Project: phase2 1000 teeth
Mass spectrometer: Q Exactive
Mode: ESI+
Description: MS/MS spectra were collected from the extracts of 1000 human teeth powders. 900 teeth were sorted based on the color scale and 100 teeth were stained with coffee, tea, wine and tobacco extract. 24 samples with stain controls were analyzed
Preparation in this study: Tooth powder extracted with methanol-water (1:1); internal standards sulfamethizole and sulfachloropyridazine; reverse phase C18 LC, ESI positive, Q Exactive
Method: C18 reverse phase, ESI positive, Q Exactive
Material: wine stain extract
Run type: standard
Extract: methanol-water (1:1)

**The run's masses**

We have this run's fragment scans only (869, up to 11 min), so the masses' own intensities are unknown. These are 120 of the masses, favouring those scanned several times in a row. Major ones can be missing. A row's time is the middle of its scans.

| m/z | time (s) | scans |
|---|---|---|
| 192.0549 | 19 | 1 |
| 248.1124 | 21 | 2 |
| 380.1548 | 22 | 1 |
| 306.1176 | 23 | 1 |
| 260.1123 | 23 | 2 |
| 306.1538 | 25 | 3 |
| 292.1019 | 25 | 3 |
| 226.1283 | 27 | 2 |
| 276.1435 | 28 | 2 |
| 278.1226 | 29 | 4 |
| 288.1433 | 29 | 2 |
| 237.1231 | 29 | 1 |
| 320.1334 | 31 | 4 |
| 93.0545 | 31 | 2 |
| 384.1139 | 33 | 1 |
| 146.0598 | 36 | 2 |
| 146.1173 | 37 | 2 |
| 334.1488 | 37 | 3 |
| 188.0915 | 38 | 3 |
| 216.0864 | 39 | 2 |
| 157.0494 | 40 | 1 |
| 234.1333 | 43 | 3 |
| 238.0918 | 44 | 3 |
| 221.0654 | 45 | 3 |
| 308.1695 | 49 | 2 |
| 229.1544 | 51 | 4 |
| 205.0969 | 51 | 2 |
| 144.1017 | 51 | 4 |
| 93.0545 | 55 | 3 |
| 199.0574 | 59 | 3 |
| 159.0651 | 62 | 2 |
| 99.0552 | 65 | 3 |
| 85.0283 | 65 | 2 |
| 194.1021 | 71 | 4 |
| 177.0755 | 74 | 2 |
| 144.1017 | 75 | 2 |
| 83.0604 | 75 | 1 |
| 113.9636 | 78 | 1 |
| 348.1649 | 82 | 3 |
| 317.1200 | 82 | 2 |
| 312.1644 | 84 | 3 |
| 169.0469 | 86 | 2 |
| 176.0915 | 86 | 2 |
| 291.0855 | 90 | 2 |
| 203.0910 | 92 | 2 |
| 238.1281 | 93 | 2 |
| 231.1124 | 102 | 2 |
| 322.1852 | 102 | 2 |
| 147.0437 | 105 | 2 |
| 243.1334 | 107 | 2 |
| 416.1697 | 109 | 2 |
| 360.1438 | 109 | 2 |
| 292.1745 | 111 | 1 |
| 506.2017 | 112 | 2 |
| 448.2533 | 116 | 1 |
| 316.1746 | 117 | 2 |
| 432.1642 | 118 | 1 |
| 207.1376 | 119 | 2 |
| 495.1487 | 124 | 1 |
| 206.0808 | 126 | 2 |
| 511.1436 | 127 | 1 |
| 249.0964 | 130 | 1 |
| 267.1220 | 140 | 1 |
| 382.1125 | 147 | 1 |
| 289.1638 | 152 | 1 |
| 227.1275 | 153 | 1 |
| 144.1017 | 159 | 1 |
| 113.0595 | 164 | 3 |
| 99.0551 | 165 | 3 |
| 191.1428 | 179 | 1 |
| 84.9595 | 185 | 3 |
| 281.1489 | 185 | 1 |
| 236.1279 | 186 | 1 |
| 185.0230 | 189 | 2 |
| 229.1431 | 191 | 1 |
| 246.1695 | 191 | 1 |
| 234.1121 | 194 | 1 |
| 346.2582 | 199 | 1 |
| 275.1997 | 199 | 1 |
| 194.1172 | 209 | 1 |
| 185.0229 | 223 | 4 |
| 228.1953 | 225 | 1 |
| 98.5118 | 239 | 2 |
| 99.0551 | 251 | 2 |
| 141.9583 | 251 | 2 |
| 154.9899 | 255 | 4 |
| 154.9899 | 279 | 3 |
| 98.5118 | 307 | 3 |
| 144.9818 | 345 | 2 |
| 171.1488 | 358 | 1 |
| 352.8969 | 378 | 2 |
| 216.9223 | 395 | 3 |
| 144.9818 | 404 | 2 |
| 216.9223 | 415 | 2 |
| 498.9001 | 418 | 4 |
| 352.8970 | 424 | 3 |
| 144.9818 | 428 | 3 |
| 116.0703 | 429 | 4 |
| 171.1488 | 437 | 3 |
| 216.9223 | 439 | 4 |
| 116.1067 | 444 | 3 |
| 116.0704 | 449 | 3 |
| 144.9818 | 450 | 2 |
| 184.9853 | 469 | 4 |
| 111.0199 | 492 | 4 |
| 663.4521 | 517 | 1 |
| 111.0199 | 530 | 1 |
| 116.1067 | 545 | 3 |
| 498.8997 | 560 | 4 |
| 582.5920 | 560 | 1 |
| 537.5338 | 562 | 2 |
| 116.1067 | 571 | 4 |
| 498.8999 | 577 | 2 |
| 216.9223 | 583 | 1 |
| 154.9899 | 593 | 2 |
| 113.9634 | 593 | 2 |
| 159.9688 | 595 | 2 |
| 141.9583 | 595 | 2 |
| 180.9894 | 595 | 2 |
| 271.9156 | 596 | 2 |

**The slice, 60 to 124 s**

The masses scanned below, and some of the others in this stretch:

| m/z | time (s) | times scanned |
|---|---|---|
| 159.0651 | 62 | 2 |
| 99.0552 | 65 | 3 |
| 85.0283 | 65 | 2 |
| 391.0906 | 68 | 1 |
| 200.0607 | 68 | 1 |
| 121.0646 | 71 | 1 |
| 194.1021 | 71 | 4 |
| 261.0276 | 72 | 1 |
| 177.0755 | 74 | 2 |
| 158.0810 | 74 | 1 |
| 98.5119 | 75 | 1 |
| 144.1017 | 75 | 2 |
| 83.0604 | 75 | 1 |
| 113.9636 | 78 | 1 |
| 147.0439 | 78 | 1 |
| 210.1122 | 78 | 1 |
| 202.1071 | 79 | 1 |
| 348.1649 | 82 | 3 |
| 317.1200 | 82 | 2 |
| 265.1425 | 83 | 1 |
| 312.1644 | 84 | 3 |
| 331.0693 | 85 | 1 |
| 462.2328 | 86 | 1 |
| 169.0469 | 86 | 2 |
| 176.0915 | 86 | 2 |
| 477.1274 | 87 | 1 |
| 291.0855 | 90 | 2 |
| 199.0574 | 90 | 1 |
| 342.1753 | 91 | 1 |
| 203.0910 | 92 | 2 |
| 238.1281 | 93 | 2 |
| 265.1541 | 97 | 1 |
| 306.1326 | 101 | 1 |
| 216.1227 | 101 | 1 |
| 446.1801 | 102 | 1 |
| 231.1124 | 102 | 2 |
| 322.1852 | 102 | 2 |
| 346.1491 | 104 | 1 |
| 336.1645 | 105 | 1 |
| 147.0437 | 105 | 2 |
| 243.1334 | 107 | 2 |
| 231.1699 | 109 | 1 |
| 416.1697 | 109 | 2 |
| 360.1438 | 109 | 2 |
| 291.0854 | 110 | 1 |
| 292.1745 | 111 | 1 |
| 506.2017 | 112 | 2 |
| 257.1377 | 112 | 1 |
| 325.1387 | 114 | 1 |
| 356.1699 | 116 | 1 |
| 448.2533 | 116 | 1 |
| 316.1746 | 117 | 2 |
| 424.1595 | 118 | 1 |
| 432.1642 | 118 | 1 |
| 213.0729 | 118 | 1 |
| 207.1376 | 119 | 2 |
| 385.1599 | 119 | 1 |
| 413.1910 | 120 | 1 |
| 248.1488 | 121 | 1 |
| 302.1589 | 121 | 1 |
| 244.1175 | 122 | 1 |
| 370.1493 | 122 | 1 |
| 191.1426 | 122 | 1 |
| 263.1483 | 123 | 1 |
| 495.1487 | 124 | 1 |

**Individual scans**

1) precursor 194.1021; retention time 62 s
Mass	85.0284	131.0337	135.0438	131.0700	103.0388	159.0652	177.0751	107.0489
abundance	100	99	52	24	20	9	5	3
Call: Ion C7H16NO5+, likely [M+NH4]+ of C7H12O5; structure open. Confidence 0.99.
Peak assignments:
177.0751 = C7H13O5+ (loss of NH3)
159.0652 = C7H11O4+ (loss of H2O + NH3)
131.0700 = C6H11O3+ (loss of CH5NO2)
131.0337 = C5H7O4+
103.0388 = C4H7O3+ (loss of C3H9NO2)
85.0284 = C4H5O2+

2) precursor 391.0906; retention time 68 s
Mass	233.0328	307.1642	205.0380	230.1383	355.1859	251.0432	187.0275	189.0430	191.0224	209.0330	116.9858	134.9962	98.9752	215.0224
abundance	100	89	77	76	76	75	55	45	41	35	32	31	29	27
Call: Not annotated.

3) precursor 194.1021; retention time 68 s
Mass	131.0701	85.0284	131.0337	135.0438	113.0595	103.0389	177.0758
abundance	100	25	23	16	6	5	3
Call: Ion formula C7H16NO5+; adduct and structure open. Confidence 1.00.
Peak assignments:
131.0701 = C6H11O3+ (loss of CH5NO2)
131.0337 = C5H7O4+
113.0595 = C6H9O2+
103.0389 = C4H7O3+ (loss of C3H9NO2)
85.0284 = C4H5O2+

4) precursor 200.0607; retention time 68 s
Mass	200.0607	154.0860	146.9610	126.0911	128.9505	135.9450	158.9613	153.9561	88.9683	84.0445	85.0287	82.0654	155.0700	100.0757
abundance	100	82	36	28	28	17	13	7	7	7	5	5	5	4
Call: Small ions: 154.0860 C8H12NO2+, 126.0911 C7H12NO+, 82.0654 C5H8N+.

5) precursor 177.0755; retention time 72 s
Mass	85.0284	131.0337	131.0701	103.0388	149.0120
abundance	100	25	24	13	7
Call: Comes out with scan 1, and together they fit one molecule, C7H12O5, as [M+NH4]+ there and [M+H]+ here. That would make the ion C7H13O5+.
Peak assignments:
131.0701 = C6H11O3+ (loss of CH2O2)
131.0337 = C5H7O4+ (loss of C2H6O)
103.0388 = C4H7O3+ (loss of C3H6O2)
85.0284 = C4H5O2+ (loss of C3H8O3)

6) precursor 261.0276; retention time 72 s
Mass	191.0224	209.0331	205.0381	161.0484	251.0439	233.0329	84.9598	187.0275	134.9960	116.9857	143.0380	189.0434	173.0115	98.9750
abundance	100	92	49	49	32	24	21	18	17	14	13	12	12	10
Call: Probably not a sample metabolite as such: calcium adduct ion, CaC8H13O7+. Confidence 0.77.

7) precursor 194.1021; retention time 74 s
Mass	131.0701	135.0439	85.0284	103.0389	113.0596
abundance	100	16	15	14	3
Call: Ion formula C7H16NO5+; adduct and structure open. Confidence 1.00.
Peak assignments:
131.0701 = C6H11O3+ (loss of CH5NO2)
103.0389 = C4H7O3+ (loss of C3H9NO2)
85.0284 = C4H5O2+

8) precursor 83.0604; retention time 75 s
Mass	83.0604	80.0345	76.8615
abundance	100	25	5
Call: Ion formula C4H7N2+; adduct and structure open. Possibly formed in the source.

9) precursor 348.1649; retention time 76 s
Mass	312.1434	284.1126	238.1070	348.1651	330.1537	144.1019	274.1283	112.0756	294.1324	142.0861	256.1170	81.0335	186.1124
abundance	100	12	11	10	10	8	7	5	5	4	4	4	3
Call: Ion formula C15H26NO8+; adduct and structure open. Confidence 1.00.
Peak assignments:
348.1651 = C15H26NO8+ precursor
330.1537 = C15H24NO7+ (loss of H2O)
312.1434 = C15H22NO6+ (loss of 2 H2O)
294.1324 = C15H20NO5+ (loss of 3 H2O)
284.1126 = C13H18NO6+
274.1283 = C12H20NO6+ (loss of C3H6O2)
238.1070 = C12H16NO4+
144.1019 = C7H14NO2+
112.0756 = C6H10NO+

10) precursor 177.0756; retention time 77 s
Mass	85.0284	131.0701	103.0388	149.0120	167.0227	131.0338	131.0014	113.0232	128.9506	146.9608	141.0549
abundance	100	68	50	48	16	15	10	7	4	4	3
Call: This mass peaks at the same time as that of scan 1, and together they fit one molecule, C7H12O5, as [M+NH4]+ there and [M+H]+ here. That would make the ion C7H13O5+.
Peak assignments:
131.0701 = C6H11O3+ (loss of CH2O2)
131.0338 = C5H7O4+ (loss of C2H6O)
113.0232 = C5H5O3+
103.0388 = C4H7O3+ (loss of C3H6O2)
85.0284 = C4H5O2+ (loss of C3H8O3)

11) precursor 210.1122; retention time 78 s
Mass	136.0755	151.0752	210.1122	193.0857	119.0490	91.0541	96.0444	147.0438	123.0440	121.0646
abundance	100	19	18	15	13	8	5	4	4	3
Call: [M+H]+ of Tyrosine ethyl ester (C11H15NO3); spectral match. CCOC(=O)C(N)Cc1ccc(O)cc1.
Peak assignments:
210.1122 = C11H16NO3+ precursor
193.0857 = C11H13O3+ (loss of NH3)
151.0752 = C9H11O2+ (loss of C2H5NO)
147.0438 = C9H7O2+
136.0755 = C8H10NO+ tyrosine immonium
123.0440 = C7H7O2+ (loss of C4H9NO)
121.0646 = C8H9O+ (loss of C3H7NO2)
119.0490 = C8H7O+ (loss of C3H9NO2)
91.0541 = C7H7+ benzyl/tropylium

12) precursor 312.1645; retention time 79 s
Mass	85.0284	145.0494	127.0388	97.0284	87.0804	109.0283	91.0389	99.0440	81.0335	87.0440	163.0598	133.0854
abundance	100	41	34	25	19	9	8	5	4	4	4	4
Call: Ion C12H26NO8+, likely [M+NH4]+ of C12H22O8; structure open. Confidence 1.00.
Peak assignments:
145.0494 = C6H9O4+
127.0388 = C6H7O3+
109.0283 = C6H5O2+
99.0440 = C5H7O2+
97.0284 = C5H5O2+
91.0389 = C3H7O3+
87.0804 = C5H11O+
87.0440 = C4H7O2+
85.0284 = C4H5O2+
81.0335 = C5H5O+

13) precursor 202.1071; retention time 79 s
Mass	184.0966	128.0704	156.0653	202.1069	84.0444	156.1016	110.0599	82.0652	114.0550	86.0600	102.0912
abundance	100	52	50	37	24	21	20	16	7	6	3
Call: Ion formula C9H16NO4+; adduct and structure open. Confidence 1.00.
Peak assignments:
202.1069 = C9H16NO4+ precursor
184.0966 = C9H14NO3+ (loss of H2O)
156.1016 = C8H14NO2+ (loss of CH2O2)
156.0653 = C7H10NO3+ (loss of C2H6O)
128.0704 = C6H10NO2+ (loss of C3H6O2)
114.0550 = C5H8NO2+ (loss of C4H8O2)
110.0599 = C6H8NO+ (loss of C3H8O3)
86.0600 = C4H8NO+
84.0444 = C4H6NO+
82.0652 = C5H8N+

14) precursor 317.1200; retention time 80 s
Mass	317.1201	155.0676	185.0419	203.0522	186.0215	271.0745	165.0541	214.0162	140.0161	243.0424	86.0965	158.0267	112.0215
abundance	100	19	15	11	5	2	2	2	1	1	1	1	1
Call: Elutes with scan 12, and the two masses fit one molecule, C12H22O8, as [M+NH4]+ there and [M+Na]+ here. That would make the ion C12H22NaO8+.
Peak assignments:
317.1201 = C12H22NaO8+ precursor
203.0522 = C6H12NaO6+
185.0419 = C6H10NaO5+
165.0541 = C9H9O3+
155.0676 = C6H12NaO3+

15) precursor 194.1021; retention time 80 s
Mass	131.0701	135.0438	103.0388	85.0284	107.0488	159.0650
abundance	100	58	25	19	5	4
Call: Ion C7H16NO5+, likely [M+NH4]+ of C7H12O5; structure open. Confidence 1.00.
Structure candidates for C7H12O5 [M+NH4]+, most likely first:
2-Isopropylmalic acid, CC(C)C(O)(CC(=O)O)C(=O)O 0.06
4-ethoxy-3-hydroxy-3-methyl-4-oxobutanoic acid, CCOC(=O)C(C)(O)CC(=O)O 0.05
not listed 0.89
Peak assignments:
131.0701 = C6H11O3+ (loss of CH5NO2)
103.0388 = C4H7O3+ (loss of C3H9NO2)
85.0284 = C4H5O2+

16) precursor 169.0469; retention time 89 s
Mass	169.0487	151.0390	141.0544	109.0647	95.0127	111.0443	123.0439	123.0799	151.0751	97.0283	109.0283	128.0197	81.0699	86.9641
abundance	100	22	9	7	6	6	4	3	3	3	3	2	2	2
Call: Ion C8H9O4+, likely [M+H]+ of C8H8O4; structure open. Confidence 0.78.
Peak assignments:
169.0487 = C8H9O4+ precursor
151.0390 = C8H7O3+ (loss of H2O)
141.0544 = C7H9O3+ (loss of CO)
123.0439 = C7H7O2+ (loss of CH2O2)
111.0443 = C6H7O2+ (loss of C2H2O2)
109.0283 = C6H5O2+ (loss of C2H4O2)
97.0283 = C5H5O2+ (loss of C3H4O2)
95.0127 = C5H3O2+ (loss of C3H6O2)
81.0699 = C6H9+ (loss of C2O4)

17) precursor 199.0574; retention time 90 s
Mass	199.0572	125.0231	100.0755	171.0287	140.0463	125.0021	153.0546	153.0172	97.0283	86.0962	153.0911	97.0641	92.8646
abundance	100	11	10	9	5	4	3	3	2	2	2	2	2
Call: Small ions: 125.0231 C6H5O3+.

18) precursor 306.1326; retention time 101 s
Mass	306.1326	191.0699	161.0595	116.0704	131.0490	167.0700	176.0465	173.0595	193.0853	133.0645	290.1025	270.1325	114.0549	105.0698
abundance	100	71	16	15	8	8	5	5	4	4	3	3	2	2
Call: Tentatively nesocodin (oxo-form), COC1=CC(=CC=CN2CCCC2C(=O)O)C=C(OC)C1=O (C16H19NO5, [M+H]+). Confidence 0.62.
Structure candidates for C16H19NO5 [M+H]+, most likely first:
nesocodin (oxo-form), COC1=CC(=CC=CN2CCCC2C(=O)O)C=C(OC)C1=O 0.62
not listed 0.38
Peak assignments:
306.1326 = C16H20NO5+ precursor
290.1025 = C15H16NO5+ (loss of CH4)
193.0853 = C11H13O3+
191.0699 = C11H11O3+
173.0595 = C11H9O2+
167.0700 = C9H11O3+
161.0595 = C10H9O2+
133.0645 = C9H9O+
131.0490 = C9H7O+
116.0704 = C5H10NO2+

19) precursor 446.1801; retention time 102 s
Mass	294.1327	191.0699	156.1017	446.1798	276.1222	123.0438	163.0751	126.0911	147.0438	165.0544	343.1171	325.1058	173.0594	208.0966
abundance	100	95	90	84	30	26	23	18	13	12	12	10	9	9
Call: Ion formula C23H28NO8+; adduct and structure open. Confidence 0.99.
Peak assignments:
446.1798 = C23H28NO8+ precursor
343.1171 = C19H19O6+
325.1058 = C19H17O5+
294.1327 = C15H20NO5+
276.1222 = C15H18NO4+
208.0966 = C11H14NO3+
191.0699 = C11H11O3+
173.0594 = C11H9O2+
165.0544 = C9H9O3+
163.0751 = C10H11O2+
156.1017 = C8H14NO2+
147.0438 = C9H7O2+
126.0911 = C7H12NO+
123.0438 = C7H7O2+

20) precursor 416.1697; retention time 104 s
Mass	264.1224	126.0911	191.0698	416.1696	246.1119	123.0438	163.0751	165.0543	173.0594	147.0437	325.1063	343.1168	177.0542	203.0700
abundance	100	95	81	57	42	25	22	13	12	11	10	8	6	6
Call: Ion formula C22H26NO7+; adduct and structure open. Confidence 1.00. Class: Flavonoids.
Peak assignments:
416.1696 = C22H26NO7+ precursor
343.1168 = C19H19O6+ (loss of C3H7NO)
325.1063 = C19H17O5+ (loss of C3H9NO2)
264.1224 = C14H18NO4+
246.1119 = C14H16NO3+
203.0700 = C12H11O3+
191.0698 = C11H11O3+
177.0542 = C10H9O3+
173.0594 = C11H9O2+
165.0543 = C9H9O3+
163.0751 = C10H11O2+
147.0437 = C9H7O2+
126.0911 = C7H12NO+
123.0438 = C7H7O2+

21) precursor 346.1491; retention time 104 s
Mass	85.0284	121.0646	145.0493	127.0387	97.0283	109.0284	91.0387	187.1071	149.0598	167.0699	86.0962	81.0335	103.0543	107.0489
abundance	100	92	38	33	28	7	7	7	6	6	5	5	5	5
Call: Ion formula C15H24NO8+; adduct and structure open. Confidence 1.00.
Peak assignments:
167.0699 = C9H11O3+
149.0598 = C9H9O2+
145.0493 = C6H9O4+
127.0387 = C6H7O3+
121.0646 = C8H9O+
109.0284 = C6H5O2+
107.0489 = C7H7O+
103.0543 = C8H7+
97.0283 = C5H5O2+
91.0387 = C3H7O3+
85.0284 = C4H5O2+
81.0335 = C5H5O+

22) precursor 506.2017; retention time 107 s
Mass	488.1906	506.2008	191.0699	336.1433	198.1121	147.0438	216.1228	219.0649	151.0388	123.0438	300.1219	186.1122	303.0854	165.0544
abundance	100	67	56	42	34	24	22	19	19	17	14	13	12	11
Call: Ion C25H32NO10+, likely [M+H]+ of C25H31NO10; structure open. Confidence 0.86.
Peak assignments:
506.2008 = C25H32NO10+ precursor
488.1906 = C25H30NO9+ (loss of H2O)
336.1433 = C17H22NO6+
303.0854 = C16H15O6+
300.1219 = C17H18NO4+
219.0649 = C12H11O4+
216.1228 = C10H18NO4+
198.1121 = C10H16NO3+
191.0699 = C11H11O3+
186.1122 = C9H16NO3+
165.0544 = C9H9O3+
151.0388 = C8H7O3+
147.0438 = C9H7O2+
123.0438 = C7H7O2+

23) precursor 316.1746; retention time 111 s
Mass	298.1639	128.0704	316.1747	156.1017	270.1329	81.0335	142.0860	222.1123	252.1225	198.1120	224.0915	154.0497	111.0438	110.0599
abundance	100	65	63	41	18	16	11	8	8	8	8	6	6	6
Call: Tentative composition C15H26NO6+. Confidence 0.59.
Peak assignments:
316.1747 = C15H26NO6+ precursor
298.1639 = C15H24NO5+ (loss of H2O)
270.1329 = C13H20NO5+ (loss of C2H6O)
252.1225 = C13H18NO4+
222.1123 = C12H16NO3+
198.1120 = C10H16NO3+
156.1017 = C8H14NO2+
154.0497 = C7H8NO3+
142.0860 = C7H12NO2+
128.0704 = C6H10NO2+
111.0438 = C6H7O2+
110.0599 = C6H8NO+
81.0335 = C5H5O+

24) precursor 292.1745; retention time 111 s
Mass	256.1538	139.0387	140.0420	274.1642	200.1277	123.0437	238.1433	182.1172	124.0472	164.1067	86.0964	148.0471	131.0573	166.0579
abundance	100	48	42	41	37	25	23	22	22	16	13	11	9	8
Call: Tentative composition C13H26NO6+. Confidence 0.53.
Peak assignments:
274.1642 = C13H24NO5+ (loss of H2O)
256.1538 = C13H22NO4+ (loss of 2 H2O)
238.1433 = C13H20NO3+ (loss of 3 H2O)
200.1277 = C10H18NO3+ (loss of C3H8O3)
182.1172 = C10H16NO2+
164.1067 = C10H14NO+
139.0387 = C7H7O3+
123.0437 = C7H7O2+
86.0964 = C5H12N+

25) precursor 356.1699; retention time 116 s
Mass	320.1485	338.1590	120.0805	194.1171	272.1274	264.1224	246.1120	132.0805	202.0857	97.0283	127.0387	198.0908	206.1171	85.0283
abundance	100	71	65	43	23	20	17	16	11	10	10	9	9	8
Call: Level 3: related to the [M+H]+ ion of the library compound, O=CC(NC(Cc1ccccc1)C(=O)O)C(O)C(O)C(O)CO, with +C2H4 (+28.0313 Da). Formula C17H25NO7, [M+H]+. Treat the relationship as a lead only.
Peak assignments:
338.1590 = C17H24NO6+ (loss of H2O)
320.1485 = C17H22NO5+ (loss of 2 H2O)
272.1274 = C16H18NO3+
264.1224 = C14H18NO4+ (loss of C3H8O3)
246.1120 = C14H16NO3+
206.1171 = C12H16NO2+
194.1171 = C11H16NO2+
132.0805 = C9H10N+
127.0387 = C6H7O3+
120.0805 = C8H10N+
97.0283 = C5H5O2+
85.0283 = C4H5O2+

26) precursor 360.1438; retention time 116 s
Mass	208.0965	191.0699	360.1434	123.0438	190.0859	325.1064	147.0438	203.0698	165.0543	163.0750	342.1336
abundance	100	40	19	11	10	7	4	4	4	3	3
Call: Ion formula C19H22NO6+; adduct and structure open. Confidence 0.99.
Peak assignments:
360.1434 = C19H22NO6+ precursor
325.1064 = C19H17O5+ (loss of H2O + NH3)
208.0965 = C11H14NO3+
191.0699 = C11H11O3+
190.0859 = C11H12NO2+
147.0438 = C9H7O2+
123.0438 = C7H7O2+

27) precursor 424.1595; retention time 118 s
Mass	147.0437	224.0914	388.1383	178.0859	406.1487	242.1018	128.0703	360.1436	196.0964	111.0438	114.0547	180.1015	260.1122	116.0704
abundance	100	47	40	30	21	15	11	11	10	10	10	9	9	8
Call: Ion C20H26NO9+, likely [M+H]+ of C20H25NO9; structure open. Confidence 0.98.
Structure candidates for C20H25NO9 [M+H]+, most likely first:
O=C(C=Cc1ccc(O)cc1)OCC1OC(O)(CN2CCCC2C(=O)O)C(O)C1O (in silico) 0.10
O=C(C=Cc1ccc(O)cc1)OC1COC(O)(CN2CCCC2C(=O)O)C(O)C1O (in silico) 0.04
not listed 0.86
Peak assignments:
406.1487 = C20H24NO8+ (loss of H2O)
388.1383 = C20H22NO7+ (loss of 2 H2O)
360.1436 = C19H22NO6+ (loss of CH2O2 + H2O)
260.1122 = C11H18NO6+
242.1018 = C11H16NO5+
224.0914 = C11H14NO4+
196.0964 = C10H14NO3+
180.1015 = C10H14NO2+
178.0859 = C10H12NO2+
147.0437 = C9H7O2+
128.0703 = C6H10NO2+
116.0704 = C5H10NO2+
114.0547 = C5H8NO2+
111.0438 = C6H7O2+

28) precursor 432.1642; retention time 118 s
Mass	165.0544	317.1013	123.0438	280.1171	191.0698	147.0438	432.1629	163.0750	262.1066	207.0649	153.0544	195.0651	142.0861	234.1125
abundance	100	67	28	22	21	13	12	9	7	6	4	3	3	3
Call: Tentative composition C22H26NO8+. Confidence 0.81.
Peak assignments:
432.1629 = C22H26NO8+ precursor
317.1013 = C17H17O6+
280.1171 = C14H18NO5+
262.1066 = C14H16NO4+
207.0649 = C11H11O4+
191.0698 = C11H11O3+
165.0544 = C9H9O3+
163.0750 = C10H11O2+
153.0544 = C8H9O3+
147.0438 = C9H7O2+
123.0438 = C7H7O2+

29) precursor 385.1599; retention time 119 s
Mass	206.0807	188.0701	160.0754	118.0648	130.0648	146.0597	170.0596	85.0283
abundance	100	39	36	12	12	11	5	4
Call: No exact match. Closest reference: Cnidioside A, O=C(O)CCc1cc2ccoc2cc1OC1OC(CO)C(O)C(O)C1O ([M+NH4]+ 386.1446), shifted by -0.9840 (+HN -O). So [M+NH4]+ of C17H21NO8. Suggests O replaced by NH (such as acid to amide). The scaffold is a hypothesis.
Peak assignments:
206.0807 = C11H12NO3+
188.0701 = C11H10NO2+
160.0754 = C10H10NO+
146.0597 = C9H8NO+
118.0648 = C8H8N+
85.0283 = C4H5O2+

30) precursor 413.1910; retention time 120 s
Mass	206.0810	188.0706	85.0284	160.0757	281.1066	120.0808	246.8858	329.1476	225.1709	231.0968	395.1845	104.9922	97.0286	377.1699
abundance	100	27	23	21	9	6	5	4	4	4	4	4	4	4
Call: Tentative composition C19H29N2O8+. Confidence 0.55.
Peak assignments:
377.1699 = C19H25N2O6+ (loss of 2 H2O)
231.0968 = C9H15N2O5+
206.0810 = C11H12NO3+
188.0706 = C11H10NO2+
160.0757 = C10H10NO+
120.0808 = C8H10N+
97.0286 = C5H5O2+
85.0284 = C4H5O2+

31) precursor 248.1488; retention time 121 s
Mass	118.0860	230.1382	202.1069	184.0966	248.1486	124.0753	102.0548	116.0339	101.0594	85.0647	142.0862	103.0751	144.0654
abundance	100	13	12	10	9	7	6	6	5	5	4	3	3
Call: Likely CCOC(=O)CCNC(=O)C(O)C(C)(C)CO (C11H21NO5, [M+H]+). Confidence 0.74. Class: Carboxylic acids and derivatives.
Structure candidates for C11H21NO5 [M+H]+, most likely first:
CCOC(=O)CCNC(=O)C(O)C(C)(C)CO 0.74
not listed 0.26
Peak assignments:
248.1486 = C11H22NO5+ precursor
230.1382 = C11H20NO4+ (loss of H2O)
202.1069 = C9H16NO4+ (loss of C2H6O)
184.0966 = C9H14NO3+
142.0862 = C7H12NO2+
124.0753 = C7H10NO+
118.0860 = C5H12NO2+ (piece *NCCC(=O)OCC)
116.0339 = C4H6NO3+
102.0548 = C4H8NO2+
101.0594 = C5H9O2+
85.0647 = C5H9O+

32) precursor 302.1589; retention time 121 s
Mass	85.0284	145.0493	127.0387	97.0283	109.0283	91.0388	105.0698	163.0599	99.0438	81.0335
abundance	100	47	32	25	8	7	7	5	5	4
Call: Neutral formula C14H20O6 ([M+NH4]+); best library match Phenylethyl 2-Glucoside, SMILES C(Cc1ccccc1)OC1OC(CO)C(O)C(O)C1O. Isomers are not excluded.
Peak assignments:
163.0599 = C6H11O5+
145.0493 = C6H9O4+
127.0387 = C6H7O3+
109.0283 = C6H5O2+
105.0698 = C8H9+
99.0438 = C5H7O2+
97.0283 = C5H5O2+
91.0388 = C3H7O3+
85.0284 = C4H5O2+
81.0335 = C5H5O+

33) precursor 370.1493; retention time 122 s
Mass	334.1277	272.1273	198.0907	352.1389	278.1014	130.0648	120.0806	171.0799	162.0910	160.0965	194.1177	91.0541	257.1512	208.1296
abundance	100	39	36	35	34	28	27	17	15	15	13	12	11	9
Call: Ion C17H24NO8+, likely [M+H]+ of C17H23NO8; structure open. Confidence 0.96.
Structure candidates for C17H23NO8 [M+H]+, most likely first:
CCOC(=O)C(Cc1ccccc1)NC(=O)C1OC(O)C(O)C(O)C1O (in silico) 0.18
not listed 0.82
Peak assignments:
352.1389 = C17H22NO7+ (loss of H2O)
334.1277 = C17H20NO6+ (loss of 2 H2O)
278.1014 = C14H16NO5+ (loss of C3H8O3)
272.1273 = C16H18NO3+
198.0907 = C13H12NO+
194.1177 = C11H16NO2+
171.0799 = C12H11O+
162.0910 = C10H12NO+
160.0965 = C7H14NO3+
130.0648 = C9H8N+
120.0806 = C8H10N+
91.0541 = C7H7+

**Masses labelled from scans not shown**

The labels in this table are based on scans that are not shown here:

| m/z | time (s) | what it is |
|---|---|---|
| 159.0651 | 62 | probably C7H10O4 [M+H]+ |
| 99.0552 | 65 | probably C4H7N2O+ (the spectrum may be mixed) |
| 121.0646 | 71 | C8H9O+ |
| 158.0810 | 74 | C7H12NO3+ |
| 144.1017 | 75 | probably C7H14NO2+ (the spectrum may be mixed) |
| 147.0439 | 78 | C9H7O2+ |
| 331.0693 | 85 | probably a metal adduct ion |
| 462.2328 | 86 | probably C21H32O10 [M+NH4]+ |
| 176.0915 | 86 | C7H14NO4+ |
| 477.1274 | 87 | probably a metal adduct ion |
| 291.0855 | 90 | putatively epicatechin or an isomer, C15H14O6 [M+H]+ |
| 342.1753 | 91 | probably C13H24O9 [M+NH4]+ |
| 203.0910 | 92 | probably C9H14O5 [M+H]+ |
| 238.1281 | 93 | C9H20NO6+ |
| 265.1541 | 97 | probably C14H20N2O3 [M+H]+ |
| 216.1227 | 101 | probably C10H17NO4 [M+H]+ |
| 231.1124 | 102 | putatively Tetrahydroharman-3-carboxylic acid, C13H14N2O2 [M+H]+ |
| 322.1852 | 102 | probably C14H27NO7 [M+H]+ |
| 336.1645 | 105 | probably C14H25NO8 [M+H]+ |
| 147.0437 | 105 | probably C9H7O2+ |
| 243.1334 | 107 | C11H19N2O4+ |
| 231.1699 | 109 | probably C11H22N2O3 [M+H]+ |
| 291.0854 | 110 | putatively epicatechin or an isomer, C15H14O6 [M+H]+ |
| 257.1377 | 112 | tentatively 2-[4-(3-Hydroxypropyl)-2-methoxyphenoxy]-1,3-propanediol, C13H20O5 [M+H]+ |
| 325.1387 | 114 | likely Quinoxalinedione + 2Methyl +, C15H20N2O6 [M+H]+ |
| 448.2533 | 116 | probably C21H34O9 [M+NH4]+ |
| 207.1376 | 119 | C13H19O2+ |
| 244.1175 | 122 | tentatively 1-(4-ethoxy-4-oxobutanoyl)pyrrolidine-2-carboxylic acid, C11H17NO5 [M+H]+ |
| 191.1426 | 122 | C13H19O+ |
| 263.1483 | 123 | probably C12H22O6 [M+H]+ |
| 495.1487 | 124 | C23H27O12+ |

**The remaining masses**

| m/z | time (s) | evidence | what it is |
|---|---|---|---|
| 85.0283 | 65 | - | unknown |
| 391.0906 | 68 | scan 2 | unknown |
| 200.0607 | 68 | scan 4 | unknown |
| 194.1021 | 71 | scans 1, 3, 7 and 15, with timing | probably [M+NH4]+ of the molecule that gives 177.0755 (C7H12O5) |
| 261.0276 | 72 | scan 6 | probably a calcium adduct ion |
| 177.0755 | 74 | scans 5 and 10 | probably C7H12O5 [M+H]+ |
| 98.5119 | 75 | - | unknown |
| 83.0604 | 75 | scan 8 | probably C4H7N2+ |
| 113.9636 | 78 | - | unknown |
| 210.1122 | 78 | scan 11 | putatively Tyrosine ethyl ester, C11H15NO3 [M+H]+ |
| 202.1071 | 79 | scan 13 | C9H16NO4+ |
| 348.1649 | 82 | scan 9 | C15H26NO8+ |
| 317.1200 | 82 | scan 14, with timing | probably [M+Na]+ of the molecule that gives 312.1644 (C12H22O8) |
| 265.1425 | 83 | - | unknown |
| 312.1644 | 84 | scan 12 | probably C12H22O8 [M+NH4]+ |
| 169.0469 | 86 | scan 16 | probably C8H8O4 [M+H]+ |
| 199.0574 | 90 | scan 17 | unknown |
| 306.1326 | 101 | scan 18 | tentatively nesocodin (oxo-form), C16H19NO5 [M+H]+ |
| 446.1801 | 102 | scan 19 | C23H28NO8+ |
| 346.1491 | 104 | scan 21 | C15H24NO8+ |
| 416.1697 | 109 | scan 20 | C22H26NO7+ |
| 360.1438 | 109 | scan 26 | C19H22NO6+ |
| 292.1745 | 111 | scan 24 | tentatively C13H26NO6+ |
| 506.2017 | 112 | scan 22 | probably C25H31NO10 [M+H]+ |
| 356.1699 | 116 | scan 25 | probably C17H25NO7 [M+H]+ |
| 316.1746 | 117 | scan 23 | tentatively C15H26NO6+ |
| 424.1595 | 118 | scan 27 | probably C20H25NO9 [M+H]+ |
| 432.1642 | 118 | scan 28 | tentatively C22H26NO8+ |
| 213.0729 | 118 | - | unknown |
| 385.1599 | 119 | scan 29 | probably C17H21NO8 [M+NH4]+ |
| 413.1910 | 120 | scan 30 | tentatively C19H29N2O8+ |
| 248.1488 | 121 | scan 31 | likely CCOC(=O)CCNC(=O)C(O)C(C)(C)CO, C11H21NO5 [M+H]+ |
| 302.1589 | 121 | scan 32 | putatively Phenylethyl 2-Glucoside or an isomer, C14H20O6 [M+NH4]+ |
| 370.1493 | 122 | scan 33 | probably C17H23NO8 [M+H]+ |

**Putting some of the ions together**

- At 74 s, 2 masses probably come from one molecule, C7H12O5: 177.0755 [M+H]+ and 194.1021 [M+NH4]+.
- At 84 s, 2 masses probably come from one molecule, C12H22O8: 312.1644 [M+NH4]+ and 317.1200 [M+Na]+.